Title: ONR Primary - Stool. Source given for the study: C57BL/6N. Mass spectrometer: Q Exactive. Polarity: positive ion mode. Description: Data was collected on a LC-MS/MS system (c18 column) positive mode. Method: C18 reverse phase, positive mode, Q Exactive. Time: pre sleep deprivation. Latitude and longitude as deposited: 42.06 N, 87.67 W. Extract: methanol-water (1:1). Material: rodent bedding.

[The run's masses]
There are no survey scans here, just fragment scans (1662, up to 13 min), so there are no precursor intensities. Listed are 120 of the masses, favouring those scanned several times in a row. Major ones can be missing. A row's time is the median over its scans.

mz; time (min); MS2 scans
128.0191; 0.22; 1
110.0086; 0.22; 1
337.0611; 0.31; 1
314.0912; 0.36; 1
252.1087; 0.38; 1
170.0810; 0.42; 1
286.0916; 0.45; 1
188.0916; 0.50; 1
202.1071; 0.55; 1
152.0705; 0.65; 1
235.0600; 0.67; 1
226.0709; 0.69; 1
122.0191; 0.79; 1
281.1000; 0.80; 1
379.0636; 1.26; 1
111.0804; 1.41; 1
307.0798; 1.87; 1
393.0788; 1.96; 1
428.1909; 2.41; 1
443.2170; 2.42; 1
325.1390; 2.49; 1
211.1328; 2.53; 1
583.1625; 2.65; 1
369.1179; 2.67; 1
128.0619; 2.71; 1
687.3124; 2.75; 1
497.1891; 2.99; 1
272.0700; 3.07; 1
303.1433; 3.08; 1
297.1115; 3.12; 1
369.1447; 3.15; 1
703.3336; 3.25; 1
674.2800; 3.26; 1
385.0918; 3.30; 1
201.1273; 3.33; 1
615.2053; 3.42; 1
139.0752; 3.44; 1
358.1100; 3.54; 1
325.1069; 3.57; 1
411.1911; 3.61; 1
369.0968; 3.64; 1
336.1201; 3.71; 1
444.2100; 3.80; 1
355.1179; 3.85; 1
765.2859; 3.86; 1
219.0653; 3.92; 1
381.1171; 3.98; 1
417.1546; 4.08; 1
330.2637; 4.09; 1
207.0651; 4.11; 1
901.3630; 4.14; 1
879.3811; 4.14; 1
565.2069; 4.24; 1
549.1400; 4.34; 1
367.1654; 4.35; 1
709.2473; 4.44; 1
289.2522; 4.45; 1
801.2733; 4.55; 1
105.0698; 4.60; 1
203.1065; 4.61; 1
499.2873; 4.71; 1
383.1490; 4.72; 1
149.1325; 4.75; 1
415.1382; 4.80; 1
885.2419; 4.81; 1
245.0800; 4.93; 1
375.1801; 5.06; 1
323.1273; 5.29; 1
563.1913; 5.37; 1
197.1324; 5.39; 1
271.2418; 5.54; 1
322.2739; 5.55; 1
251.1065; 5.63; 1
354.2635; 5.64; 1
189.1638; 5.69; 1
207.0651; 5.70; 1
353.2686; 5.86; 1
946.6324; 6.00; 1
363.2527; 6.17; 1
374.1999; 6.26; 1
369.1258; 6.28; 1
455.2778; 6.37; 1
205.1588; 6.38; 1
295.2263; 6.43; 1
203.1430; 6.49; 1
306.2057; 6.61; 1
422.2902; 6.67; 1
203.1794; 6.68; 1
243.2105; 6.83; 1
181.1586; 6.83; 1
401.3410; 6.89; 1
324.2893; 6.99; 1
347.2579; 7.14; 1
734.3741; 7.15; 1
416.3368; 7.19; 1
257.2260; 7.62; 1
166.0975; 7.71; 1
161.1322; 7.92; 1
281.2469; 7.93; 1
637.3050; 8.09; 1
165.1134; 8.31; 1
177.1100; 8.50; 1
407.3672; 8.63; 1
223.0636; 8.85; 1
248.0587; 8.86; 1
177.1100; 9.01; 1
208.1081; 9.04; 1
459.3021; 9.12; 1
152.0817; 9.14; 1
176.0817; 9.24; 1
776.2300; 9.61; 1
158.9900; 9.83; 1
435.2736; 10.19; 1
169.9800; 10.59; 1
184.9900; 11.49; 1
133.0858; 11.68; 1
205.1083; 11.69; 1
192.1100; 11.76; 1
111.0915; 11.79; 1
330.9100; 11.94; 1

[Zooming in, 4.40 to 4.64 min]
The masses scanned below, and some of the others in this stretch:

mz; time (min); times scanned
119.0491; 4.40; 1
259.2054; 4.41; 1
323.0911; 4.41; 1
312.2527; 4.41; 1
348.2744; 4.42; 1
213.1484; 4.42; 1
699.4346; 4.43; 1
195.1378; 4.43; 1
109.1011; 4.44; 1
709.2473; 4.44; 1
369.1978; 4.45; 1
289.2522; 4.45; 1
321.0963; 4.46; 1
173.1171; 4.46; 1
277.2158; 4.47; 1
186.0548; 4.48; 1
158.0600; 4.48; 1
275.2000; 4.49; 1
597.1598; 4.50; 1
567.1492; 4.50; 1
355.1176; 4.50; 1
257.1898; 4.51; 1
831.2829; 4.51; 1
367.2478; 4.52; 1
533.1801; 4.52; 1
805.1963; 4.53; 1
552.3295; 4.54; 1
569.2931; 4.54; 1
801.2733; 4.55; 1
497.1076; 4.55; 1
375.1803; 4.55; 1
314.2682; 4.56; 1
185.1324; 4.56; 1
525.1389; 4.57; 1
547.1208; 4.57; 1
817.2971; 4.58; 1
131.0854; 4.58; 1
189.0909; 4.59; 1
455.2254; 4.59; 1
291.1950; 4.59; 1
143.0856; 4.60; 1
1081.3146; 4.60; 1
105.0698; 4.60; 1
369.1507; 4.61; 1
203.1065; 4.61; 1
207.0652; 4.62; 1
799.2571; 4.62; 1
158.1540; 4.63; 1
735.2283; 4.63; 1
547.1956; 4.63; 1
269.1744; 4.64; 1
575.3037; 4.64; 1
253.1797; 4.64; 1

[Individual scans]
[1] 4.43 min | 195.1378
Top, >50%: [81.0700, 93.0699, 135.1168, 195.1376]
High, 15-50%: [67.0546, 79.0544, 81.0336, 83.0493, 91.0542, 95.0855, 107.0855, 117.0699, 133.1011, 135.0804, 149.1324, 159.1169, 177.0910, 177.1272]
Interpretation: The ion is C12H19O2+.
Assigned peaks: 195.1376 C12H19O2+ precursor; 177.1272 C12H17O+ (loss of H2O); 159.1169 C12H15+ (loss of 2 H2O); 149.1324 C11H17+ (loss of CH2O2); 135.1168 C10H15+ (loss of C2H4O2); 135.0804 C9H11O+ (loss of C3H8O); 133.1011 C10H13+ (loss of C2H6O2); 117.0699 C9H9+; 107.0855 C8H11+ (loss of C4H8O2); 95.0855 C7H11+; 93.0699 C7H9+; 91.0542 C7H7+; 83.0493 C5H7O+; 81.0700 C6H9+; 81.0336 C5H5O+; 79.0544 C6H7+; 67.0546 C5H7+

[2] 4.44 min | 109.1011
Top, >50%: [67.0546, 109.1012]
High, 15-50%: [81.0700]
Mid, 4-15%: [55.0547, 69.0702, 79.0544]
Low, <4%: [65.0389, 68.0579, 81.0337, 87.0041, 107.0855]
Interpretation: The ion is C8H13+.
Assigned peaks: 109.1012 C8H13+ precursor; 81.0700 C6H9+ (loss of C2H4); 79.0544 C6H7+ (loss of C2H6); 69.0702 C5H9+ (loss of C3H4); 67.0546 C5H7+ (loss of C3H6); 55.0547 C4H7+ (loss of C4H6)

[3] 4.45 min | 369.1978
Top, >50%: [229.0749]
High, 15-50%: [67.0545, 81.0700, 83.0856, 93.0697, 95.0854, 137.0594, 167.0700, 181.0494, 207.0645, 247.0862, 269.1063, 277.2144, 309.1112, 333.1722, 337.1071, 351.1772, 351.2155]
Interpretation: By mass alone: 95.0854 C7H11+, 93.0697 C7H9+, 83.0856 C6H11+, 81.0700 C6H9+, 67.0545 C5H7+. No confident formula. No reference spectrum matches.

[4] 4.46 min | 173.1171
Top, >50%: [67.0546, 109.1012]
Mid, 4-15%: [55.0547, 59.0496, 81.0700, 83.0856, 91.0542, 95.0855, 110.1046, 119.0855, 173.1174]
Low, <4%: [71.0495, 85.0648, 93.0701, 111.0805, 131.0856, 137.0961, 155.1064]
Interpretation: The ion is C9H17O3+.
Assigned peaks: 173.1174 C9H17O3+ precursor; 119.0855 C9H11+ (loss of 3 H2O); 109.1012 C8H13+ (loss of CH2O2 + H2O); 95.0855 C7H11+ (loss of C2H6O3); 91.0542 C7H7+; 83.0856 C6H11+ (loss of C3H6O3); 81.0700 C6H9+ (loss of C3H8O3); 67.0546 C5H7+; 59.0496 C3H7O+; 55.0547 C4H7+

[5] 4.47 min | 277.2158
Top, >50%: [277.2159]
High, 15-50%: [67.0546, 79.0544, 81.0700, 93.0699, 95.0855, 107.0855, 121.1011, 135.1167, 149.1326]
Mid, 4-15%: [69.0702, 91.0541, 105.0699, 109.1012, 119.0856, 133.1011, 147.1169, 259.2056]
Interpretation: The ion is C18H29O2+.
Assigned peaks: 277.2159 C18H29O2+ precursor; 259.2056 C18H27O+ (loss of H2O); 149.1326 C11H17+; 147.1169 C11H15+; 135.1167 C10H15+; 133.1011 C10H13+; 121.1011 C9H13+; 119.0856 C9H11+; 109.1012 C8H13+; 107.0855 C8H11+; 105.0699 C8H9+; 95.0855 C7H11+; 93.0699 C7H9+; 91.0541 C7H7+; 81.0700 C6H9+; 79.0544 C6H7+; 69.0702 C5H9+; 67.0546 C5H7+

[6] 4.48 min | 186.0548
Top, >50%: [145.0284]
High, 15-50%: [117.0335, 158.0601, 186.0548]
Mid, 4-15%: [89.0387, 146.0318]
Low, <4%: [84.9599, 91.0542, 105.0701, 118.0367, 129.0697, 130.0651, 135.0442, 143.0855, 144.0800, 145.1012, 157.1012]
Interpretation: The ion is C11H8NO2+.
Assigned peaks: 186.0548 C11H8NO2+ precursor; 158.0601 C10H8NO+ (loss of CO); 145.0284 C9H5O2+ (loss of C2H3N); 117.0335 C8H5O+ (loss of C3H3NO); 89.0387 C7H5+ (loss of C4H3NO2)

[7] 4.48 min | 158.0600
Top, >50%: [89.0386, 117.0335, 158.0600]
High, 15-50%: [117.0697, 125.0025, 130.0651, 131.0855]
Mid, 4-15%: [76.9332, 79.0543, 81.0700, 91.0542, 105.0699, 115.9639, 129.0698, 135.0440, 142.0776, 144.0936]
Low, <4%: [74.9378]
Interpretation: Best ion formula, uncertain: C10H8NO+.
Assigned peaks: 158.0600 C10H8NO+ precursor; 130.0651 C9H8N+ (loss of CO); 117.0335 C8H5O+ (loss of C2H3N); 91.0542 C7H7+ (loss of C3HNO); 89.0386 C7H5+ (loss of C3H3NO)

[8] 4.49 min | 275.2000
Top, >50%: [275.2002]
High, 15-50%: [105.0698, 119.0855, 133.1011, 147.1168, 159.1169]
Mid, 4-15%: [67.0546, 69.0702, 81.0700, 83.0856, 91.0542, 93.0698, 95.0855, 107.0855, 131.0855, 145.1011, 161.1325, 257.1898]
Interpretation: The ion is C18H27O2+. Class: Fatty Acyls.
Assigned peaks: 275.2002 C18H27O2+ precursor; 257.1898 C18H25O+ (loss of H2O); 161.1325 C12H17+; 159.1169 C12H15+; 147.1168 C11H15+; 145.1011 C11H13+; 133.1011 C10H13+; 131.0855 C10H11+; 119.0855 C9H11+; 107.0855 C8H11+; 105.0698 C8H9+; 95.0855 C7H11+; 93.0698 C7H9+; 91.0542 C7H7+; 83.0856 C6H11+; 81.0700 C6H9+; 69.0702 C5H9+; 67.0546 C5H7+

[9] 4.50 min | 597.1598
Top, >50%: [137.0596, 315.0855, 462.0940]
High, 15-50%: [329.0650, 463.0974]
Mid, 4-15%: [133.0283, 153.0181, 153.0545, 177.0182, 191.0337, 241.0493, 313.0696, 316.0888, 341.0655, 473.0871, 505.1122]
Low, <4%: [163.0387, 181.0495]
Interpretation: Best ion formula, uncertain: C30H29O13+.
Assigned peaks: 505.1122 C27H21O10+ (loss of C3H8O3); 462.0940 C25H18O9+•; 341.0655 C18H13O7+; 329.0650 C17H13O7+; 315.0855 C17H15O6+; 313.0696 C17H13O6+; 241.0493 C14H9O4+; 191.0337 C10H7O4+; 177.0182 C9H5O4+; 153.0545 C8H9O3+; 153.0181 C7H5O4+; 137.0596 C8H9O2+; 133.0283 C8H5O2+

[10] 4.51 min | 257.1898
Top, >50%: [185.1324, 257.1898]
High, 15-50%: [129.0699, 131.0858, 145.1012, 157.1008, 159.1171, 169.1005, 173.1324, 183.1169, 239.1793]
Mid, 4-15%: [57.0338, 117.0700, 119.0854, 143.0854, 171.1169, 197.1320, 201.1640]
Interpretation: The ion is C18H25O+.
Assigned peaks: 257.1898 C18H25O+ precursor; 239.1793 C18H23+ (loss of H2O); 201.1640 C15H21+ (loss of C3H4O); 197.1320 C15H17+ (loss of C3H8O); 185.1324 C14H17+ (loss of C4H8O); 183.1169 C14H15+ (loss of C4H10O); 173.1324 C13H17+ (loss of C5H8O); 171.1169 C13H15+ (loss of C5H10O); 169.1005 C13H13+ (loss of C5H12O); 159.1171 C12H15+ (loss of C6H10O); 157.1008 C12H13+; 145.1012 C11H13+; 143.0854 C11H11+; 131.0858 C10H11+; 129.0699 C10H9+; 119.0854 C9H11+; 117.0700 C9H9+; 57.0338 C3H5O+

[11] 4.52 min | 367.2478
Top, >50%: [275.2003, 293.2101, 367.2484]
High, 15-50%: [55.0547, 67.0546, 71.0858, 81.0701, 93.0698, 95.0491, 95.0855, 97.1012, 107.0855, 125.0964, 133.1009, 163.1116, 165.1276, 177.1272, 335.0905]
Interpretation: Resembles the [M+H-H2O]+ spectrum of FA 18:2;O3 (m/z 311.2217); the precursor differs by +C3H4O. 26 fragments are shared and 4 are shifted. That gives C21H35O5+. Treat the relationship as a lead only.
Assigned peaks: 367.2484 C21H35O5+ precursor; 293.2101 C18H29O3+ (loss of C3H6O2); 275.2003 C18H27O2+ (loss of C3H8O3); 177.1272 C12H17O+; 165.1276 C11H17O+; 163.1116 C11H15O+; 133.1009 C10H13+; 125.0964 C8H13O+; 107.0855 C8H11+; 97.1012 C7H13+; 95.0855 C7H11+; 95.0491 C6H7O+; 93.0698 C7H9+; 81.0701 C6H9+; 67.0546 C5H7+; 55.0547 C4H7+

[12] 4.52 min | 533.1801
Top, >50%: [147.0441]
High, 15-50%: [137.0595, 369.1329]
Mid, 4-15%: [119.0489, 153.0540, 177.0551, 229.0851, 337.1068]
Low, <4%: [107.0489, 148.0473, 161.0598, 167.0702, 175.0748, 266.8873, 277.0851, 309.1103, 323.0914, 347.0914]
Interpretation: Likely formula C30H28O9 ([M+H]+, ion C30H29O9+).
Assigned peaks: 369.1329 C21H21O6+; 337.1068 C20H17O5+; 229.0851 C14H13O3+; 177.0551 C10H9O3+; 153.0540 C8H9O3+; 147.0441 C9H7O2+; 137.0595 C8H9O2+; 119.0489 C8H7O+

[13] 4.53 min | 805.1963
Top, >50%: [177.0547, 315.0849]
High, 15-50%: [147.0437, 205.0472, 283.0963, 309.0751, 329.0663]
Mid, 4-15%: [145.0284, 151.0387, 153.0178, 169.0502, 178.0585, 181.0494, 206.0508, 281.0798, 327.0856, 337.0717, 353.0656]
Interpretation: Best ion formula, uncertain: C40H37O18+.
Assigned peaks: 353.0656 C19H13O7+; 337.0717 C19H13O6+; 329.0663 C17H13O7+; 327.0856 C18H15O6+; 309.0751 C18H13O5+; 283.0963 C17H15O4+; 281.0798 C17H13O4+; 181.0494 C9H9O4+; 177.0547 C10H9O3+; 169.0502 C8H9O4+; 153.0178 C7H5O4+; 151.0387 C8H7O3+; 147.0437 C9H7O2+; 145.0284 C9H5O2+

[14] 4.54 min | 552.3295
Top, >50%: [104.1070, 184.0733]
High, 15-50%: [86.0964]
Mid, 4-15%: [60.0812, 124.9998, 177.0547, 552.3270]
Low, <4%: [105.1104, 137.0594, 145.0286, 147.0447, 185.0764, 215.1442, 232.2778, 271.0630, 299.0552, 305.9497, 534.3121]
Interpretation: Tentatively the lipid LPC 18:2;O2 (C26H50NO9P, [M+H]+).
Assigned peaks: 552.3270 C26H51NO9P+ precursor; 184.0733 C5H15NO4P+; 177.0547 C10H9O3+; 124.9998 C2H6O4P+; 104.1070 C5H14NO+; 86.0964 C5H12N+; 60.0812 C3H10N+

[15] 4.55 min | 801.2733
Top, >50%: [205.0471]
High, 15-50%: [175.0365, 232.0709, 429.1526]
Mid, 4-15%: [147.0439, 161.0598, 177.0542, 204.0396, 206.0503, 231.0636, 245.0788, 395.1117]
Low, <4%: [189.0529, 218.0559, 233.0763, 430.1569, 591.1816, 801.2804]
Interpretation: Best ion formula, uncertain: C41H46NaO15+.
Assigned peaks: 801.2804 C41H46NaO15+ precursor; 429.1526 C21H26NaO8+; 395.1117 C22H19O7+; 245.0788 C12H14NaO4+; 232.0709 C11H13NaO4+•; 231.0636 C11H12NaO4+; 205.0471 C9H10NaO4+; 177.0542 C10H9O3+; 175.0365 C8H8NaO3+; 161.0598 C10H9O2+; 147.0439 C9H7O2+

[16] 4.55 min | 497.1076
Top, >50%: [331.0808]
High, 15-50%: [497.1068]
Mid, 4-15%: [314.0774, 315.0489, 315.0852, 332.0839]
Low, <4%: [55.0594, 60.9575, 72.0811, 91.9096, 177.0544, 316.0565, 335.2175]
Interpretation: The ion is best explained as C25H21O11+.
Assigned peaks: 497.1068 C25H21O11+ precursor; 331.0808 C17H15O7+; 315.0852 C17H15O6+; 315.0489 C16H11O7+

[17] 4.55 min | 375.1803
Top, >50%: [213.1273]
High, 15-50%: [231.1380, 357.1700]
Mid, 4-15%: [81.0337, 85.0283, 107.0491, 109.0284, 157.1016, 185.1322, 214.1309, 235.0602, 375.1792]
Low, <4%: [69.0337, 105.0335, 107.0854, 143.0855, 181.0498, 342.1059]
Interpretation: The ion is C21H27O6+.
Assigned peaks: 375.1792 C21H27O6+ precursor; 357.1700 C21H25O5+ (loss of H2O); 235.0602 C12H11O5+; 231.1380 C15H19O2+; 213.1273 C15H17O+; 185.1322 C14H17+; 157.1016 C12H13+; 109.0284 C6H5O2+; 107.0491 C7H7O+; 85.0283 C4H5O2+; 81.0337 C5H5O+

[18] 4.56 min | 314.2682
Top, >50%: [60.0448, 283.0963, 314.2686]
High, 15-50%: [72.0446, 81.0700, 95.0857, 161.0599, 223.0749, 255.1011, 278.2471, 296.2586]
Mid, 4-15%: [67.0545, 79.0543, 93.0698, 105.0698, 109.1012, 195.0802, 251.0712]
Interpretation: Best ion formula, uncertain: C18H36NO3+. A better scan would help confirm this.
Assigned peaks: 314.2686 C18H36NO3+ precursor; 296.2586 C18H34NO2+ (loss of H2O); 278.2471 C18H32NO+ (loss of 2 H2O); 109.1012 C8H13+; 105.0698 C8H9+; 95.0857 C7H11+; 93.0698 C7H9+; 81.0700 C6H9+; 79.0543 C6H7+; 72.0446 C3H6NO+; 67.0545 C5H7+; 60.0448 C2H6NO+

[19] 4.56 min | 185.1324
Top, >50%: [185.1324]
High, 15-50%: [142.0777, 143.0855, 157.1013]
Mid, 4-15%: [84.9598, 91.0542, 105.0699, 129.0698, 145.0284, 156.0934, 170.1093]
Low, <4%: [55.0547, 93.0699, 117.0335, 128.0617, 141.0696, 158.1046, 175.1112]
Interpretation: The ion is C14H17+.
Assigned peaks: 185.1324 C14H17+ precursor; 170.1093 C13H14+•; 157.1013 C12H13+ (loss of C2H4); 156.0934 C12H12+•; 143.0855 C11H11+ (loss of C3H6); 142.0777 C11H10+•; 141.0696 C11H9+ (loss of C3H8); 129.0698 C10H9+ (loss of C4H8); 105.0699 C8H9+ (loss of C6H8); 93.0699 C7H9+ (loss of C7H8); 91.0542 C7H7+ (loss of C7H10); 55.0547 C4H7+

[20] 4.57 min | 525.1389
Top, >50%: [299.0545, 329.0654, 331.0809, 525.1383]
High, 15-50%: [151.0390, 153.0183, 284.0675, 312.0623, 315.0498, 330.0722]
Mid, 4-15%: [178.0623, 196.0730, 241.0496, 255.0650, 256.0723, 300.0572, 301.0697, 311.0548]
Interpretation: Likely formula C27H24O11 ([M+H]+, ion C27H25O11+).
Ranked candidates for C27H24O11 [M+H]+: COc1cc(C(=O)C(CO)Oc2c(OC)cc(-c3cc(=O)c4c(O)cc(O)cc4o3)cc2OC)ccc1O (in silico) 0.20; other 0.80
Assigned peaks: 525.1383 C27H25O11+ precursor; 331.0809 C17H15O7+; 330.0722 C17H14O7+•; 329.0654 C17H13O7+; 315.0498 C16H11O7+; 312.0623 C17H12O6+•; 311.0548 C17H11O6+; 301.0697 C16H13O6+; 299.0545 C16H11O6+; 284.0675 C16H12O5+•; 256.0723 C15H12O4+•; 255.0650 C15H11O4+; 241.0496 C14H9O4+; 178.0623 C10H10O3+•; 153.0183 C7H5O4+; 151.0390 C8H7O3+

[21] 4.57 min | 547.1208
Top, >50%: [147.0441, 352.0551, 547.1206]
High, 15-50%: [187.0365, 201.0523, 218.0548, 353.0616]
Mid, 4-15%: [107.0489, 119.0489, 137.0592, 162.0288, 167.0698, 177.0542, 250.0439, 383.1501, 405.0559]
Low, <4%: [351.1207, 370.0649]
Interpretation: Elutes with scan 20, and together they fit one molecule, C27H24O11, as [M+H]+ there and [M+Na]+ here. The ion is then C27H24NaO11+.
Assigned peaks: 547.1206 C27H24NaO11+ precursor; 352.0551 C17H13NaO7+•; 250.0439 C10H11NaO6+•; 218.0548 C10H11NaO4+•; 201.0523 C10H10NaO3+; 187.0365 C9H8NaO3+; 177.0542 C10H9O3+; 167.0698 C9H11O3+; 147.0441 C9H7O2+; 137.0592 C8H9O2+; 119.0489 C8H7O+; 107.0489 C7H7O+

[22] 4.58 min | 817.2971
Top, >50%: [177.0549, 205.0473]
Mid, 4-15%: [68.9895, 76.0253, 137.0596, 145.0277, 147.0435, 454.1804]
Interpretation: Best ion formula, uncertain: C44H46N2NaO12+. Another ion of the same compound would help confirm this.
Assigned peaks: 454.1804 C32H24NO2+; 205.0473 C9H10NaO4+; 177.0549 C10H9O3+; 147.0435 C9H7O2+; 145.0277 C9H5O2+; 137.0596 C8H9O2+

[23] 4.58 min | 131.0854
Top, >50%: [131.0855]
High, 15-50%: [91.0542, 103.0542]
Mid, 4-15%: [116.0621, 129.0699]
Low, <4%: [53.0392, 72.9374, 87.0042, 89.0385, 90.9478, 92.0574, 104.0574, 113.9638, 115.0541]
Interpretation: The ion is C10H11+.
Assigned peaks: 131.0855 C10H11+ precursor; 116.0621 C9H8+•; 115.0541 C9H7+ (loss of CH4); 103.0542 C8H7+ (loss of C2H4); 91.0542 C7H7+ (loss of C3H4)

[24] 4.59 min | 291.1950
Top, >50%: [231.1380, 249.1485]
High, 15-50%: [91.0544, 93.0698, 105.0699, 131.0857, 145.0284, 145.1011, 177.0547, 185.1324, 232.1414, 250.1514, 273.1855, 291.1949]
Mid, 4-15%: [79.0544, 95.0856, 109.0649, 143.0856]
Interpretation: The ion is C18H27O3+.
Assigned peaks: 291.1949 C18H27O3+ precursor; 273.1855 C18H25O2+ (loss of H2O); 249.1485 C15H21O3+ (loss of C3H6); 231.1380 C15H19O2+ (loss of C3H8O); 185.1324 C14H17+; 177.0547 C10H9O3+; 145.1011 C11H13+; 145.0284 C9H5O2+; 143.0856 C11H11+; 131.0857 C10H11+; 109.0649 C7H9O+; 105.0699 C8H9+; 95.0856 C7H11+; 93.0698 C7H9+; 91.0544 C7H7+; 79.0544 C6H7+

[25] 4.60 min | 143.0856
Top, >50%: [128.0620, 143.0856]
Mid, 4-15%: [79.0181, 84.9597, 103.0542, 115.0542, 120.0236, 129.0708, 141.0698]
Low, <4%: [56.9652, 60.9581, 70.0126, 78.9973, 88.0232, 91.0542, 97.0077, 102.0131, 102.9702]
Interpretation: The ion is C11H11+. Possibly formed in the source.
Assigned peaks: 143.0856 C11H11+ precursor; 129.0708 C10H9+ (loss of CH2); 128.0620 C10H8+•; 115.0542 C9H7+ (loss of C2H4); 103.0542 C8H7+ (loss of C3H4)

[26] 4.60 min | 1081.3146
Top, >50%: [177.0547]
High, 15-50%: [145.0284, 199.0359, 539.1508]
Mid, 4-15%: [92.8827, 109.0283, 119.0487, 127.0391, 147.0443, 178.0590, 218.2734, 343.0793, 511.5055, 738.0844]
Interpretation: By mass alone: 127.0391 C6H7O3+, 109.0283 C6H5O2+. No confident formula. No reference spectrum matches.

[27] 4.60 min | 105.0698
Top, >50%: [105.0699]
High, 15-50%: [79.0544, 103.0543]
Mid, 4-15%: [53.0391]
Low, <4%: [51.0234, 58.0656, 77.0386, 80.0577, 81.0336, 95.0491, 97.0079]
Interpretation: The ion is C8H9+.
Assigned peaks: 105.0699 C8H9+ precursor; 79.0544 C6H7+ (loss of C2H2); 53.0391 C4H5+ (loss of C4H4)

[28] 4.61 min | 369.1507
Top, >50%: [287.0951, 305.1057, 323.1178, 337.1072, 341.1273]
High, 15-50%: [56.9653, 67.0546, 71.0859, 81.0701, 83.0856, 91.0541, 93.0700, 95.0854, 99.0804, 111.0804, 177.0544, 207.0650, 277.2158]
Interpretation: By mass alone: 111.0804 C7H11O+, 99.0804 C6H11O+, 95.0854 C7H11+, 93.0700 C7H9+, 91.0541 C7H7+, 83.0856 C6H11+, 81.0701 C6H9+, 71.0859 C5H11+, 67.0546 C5H7+. No confident formula. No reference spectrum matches.

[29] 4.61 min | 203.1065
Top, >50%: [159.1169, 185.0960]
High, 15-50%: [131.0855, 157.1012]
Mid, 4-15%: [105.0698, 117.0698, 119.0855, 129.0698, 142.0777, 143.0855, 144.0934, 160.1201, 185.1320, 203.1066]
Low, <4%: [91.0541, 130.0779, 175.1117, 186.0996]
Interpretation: The ion is C13H15O2+.
Assigned peaks: 203.1066 C13H15O2+ precursor; 185.0960 C13H13O+ (loss of H2O); 159.1169 C12H15+ (loss of CO2); 157.1012 C12H13+ (loss of CH2O2); 144.0934 C11H12+•; 143.0855 C11H11+ (loss of C2H4O2); 131.0855 C10H11+ (loss of C3H4O2); 129.0698 C10H9+ (loss of C3H6O2); 119.0855 C9H11+ (loss of C4H4O2); 117.0698 C9H9+ (loss of C4H6O2); 105.0698 C8H9+ (loss of C5H6O2)

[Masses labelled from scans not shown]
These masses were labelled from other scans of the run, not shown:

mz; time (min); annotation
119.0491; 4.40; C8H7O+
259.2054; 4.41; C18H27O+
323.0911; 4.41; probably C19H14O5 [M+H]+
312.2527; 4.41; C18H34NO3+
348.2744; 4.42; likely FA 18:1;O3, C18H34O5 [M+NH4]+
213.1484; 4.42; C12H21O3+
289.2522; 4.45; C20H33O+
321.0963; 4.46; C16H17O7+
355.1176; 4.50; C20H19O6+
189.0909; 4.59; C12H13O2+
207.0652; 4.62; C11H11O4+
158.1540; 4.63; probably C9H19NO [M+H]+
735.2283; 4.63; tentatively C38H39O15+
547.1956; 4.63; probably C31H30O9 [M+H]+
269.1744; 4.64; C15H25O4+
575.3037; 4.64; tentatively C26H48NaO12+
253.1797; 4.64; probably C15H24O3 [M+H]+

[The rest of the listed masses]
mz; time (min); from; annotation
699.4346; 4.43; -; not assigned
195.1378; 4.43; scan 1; C12H19O2+
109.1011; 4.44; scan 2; C8H13+
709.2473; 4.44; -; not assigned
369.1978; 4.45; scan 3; not assigned
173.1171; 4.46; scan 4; C9H17O3+
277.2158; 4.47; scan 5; C18H29O2+
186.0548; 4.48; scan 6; C11H8NO2+
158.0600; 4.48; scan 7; tentatively C10H8NO+
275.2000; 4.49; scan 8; C18H27O2+
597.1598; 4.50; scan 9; tentatively C30H29O13+
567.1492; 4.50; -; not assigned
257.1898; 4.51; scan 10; C18H25O+
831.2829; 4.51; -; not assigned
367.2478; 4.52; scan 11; C21H35O5+
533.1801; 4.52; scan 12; probably C30H28O9 [M+H]+
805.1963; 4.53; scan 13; tentatively C40H37O18+
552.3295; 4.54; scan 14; tentatively LPC 18:2;O2, C26H50NO9P [M+H]+
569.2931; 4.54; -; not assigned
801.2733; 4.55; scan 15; tentatively C41H46NaO15+
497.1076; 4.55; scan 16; C25H21O11+
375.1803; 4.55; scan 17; C21H27O6+
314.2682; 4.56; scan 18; tentatively C18H36NO3+
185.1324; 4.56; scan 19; C14H17+
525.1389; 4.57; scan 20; probably C27H24O11 [M+H]+
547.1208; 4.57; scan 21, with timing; probably [M+Na]+ of the molecule that gives 525.1389 (C27H24O11)
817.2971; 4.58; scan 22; tentatively C44H46N2NaO12+
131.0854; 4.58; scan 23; C10H11+
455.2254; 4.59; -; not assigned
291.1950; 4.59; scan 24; C18H27O3+
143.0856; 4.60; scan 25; probably C11H11+
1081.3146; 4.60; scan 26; not assigned
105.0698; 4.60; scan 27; C8H9+
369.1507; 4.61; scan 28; not assigned
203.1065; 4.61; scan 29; C13H15O2+
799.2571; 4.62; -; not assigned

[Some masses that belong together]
- At 4.57 min, 2 masses probably come from one molecule, C27H24O11: 525.1389 [M+H]+ and 547.1208 [M+Na]+.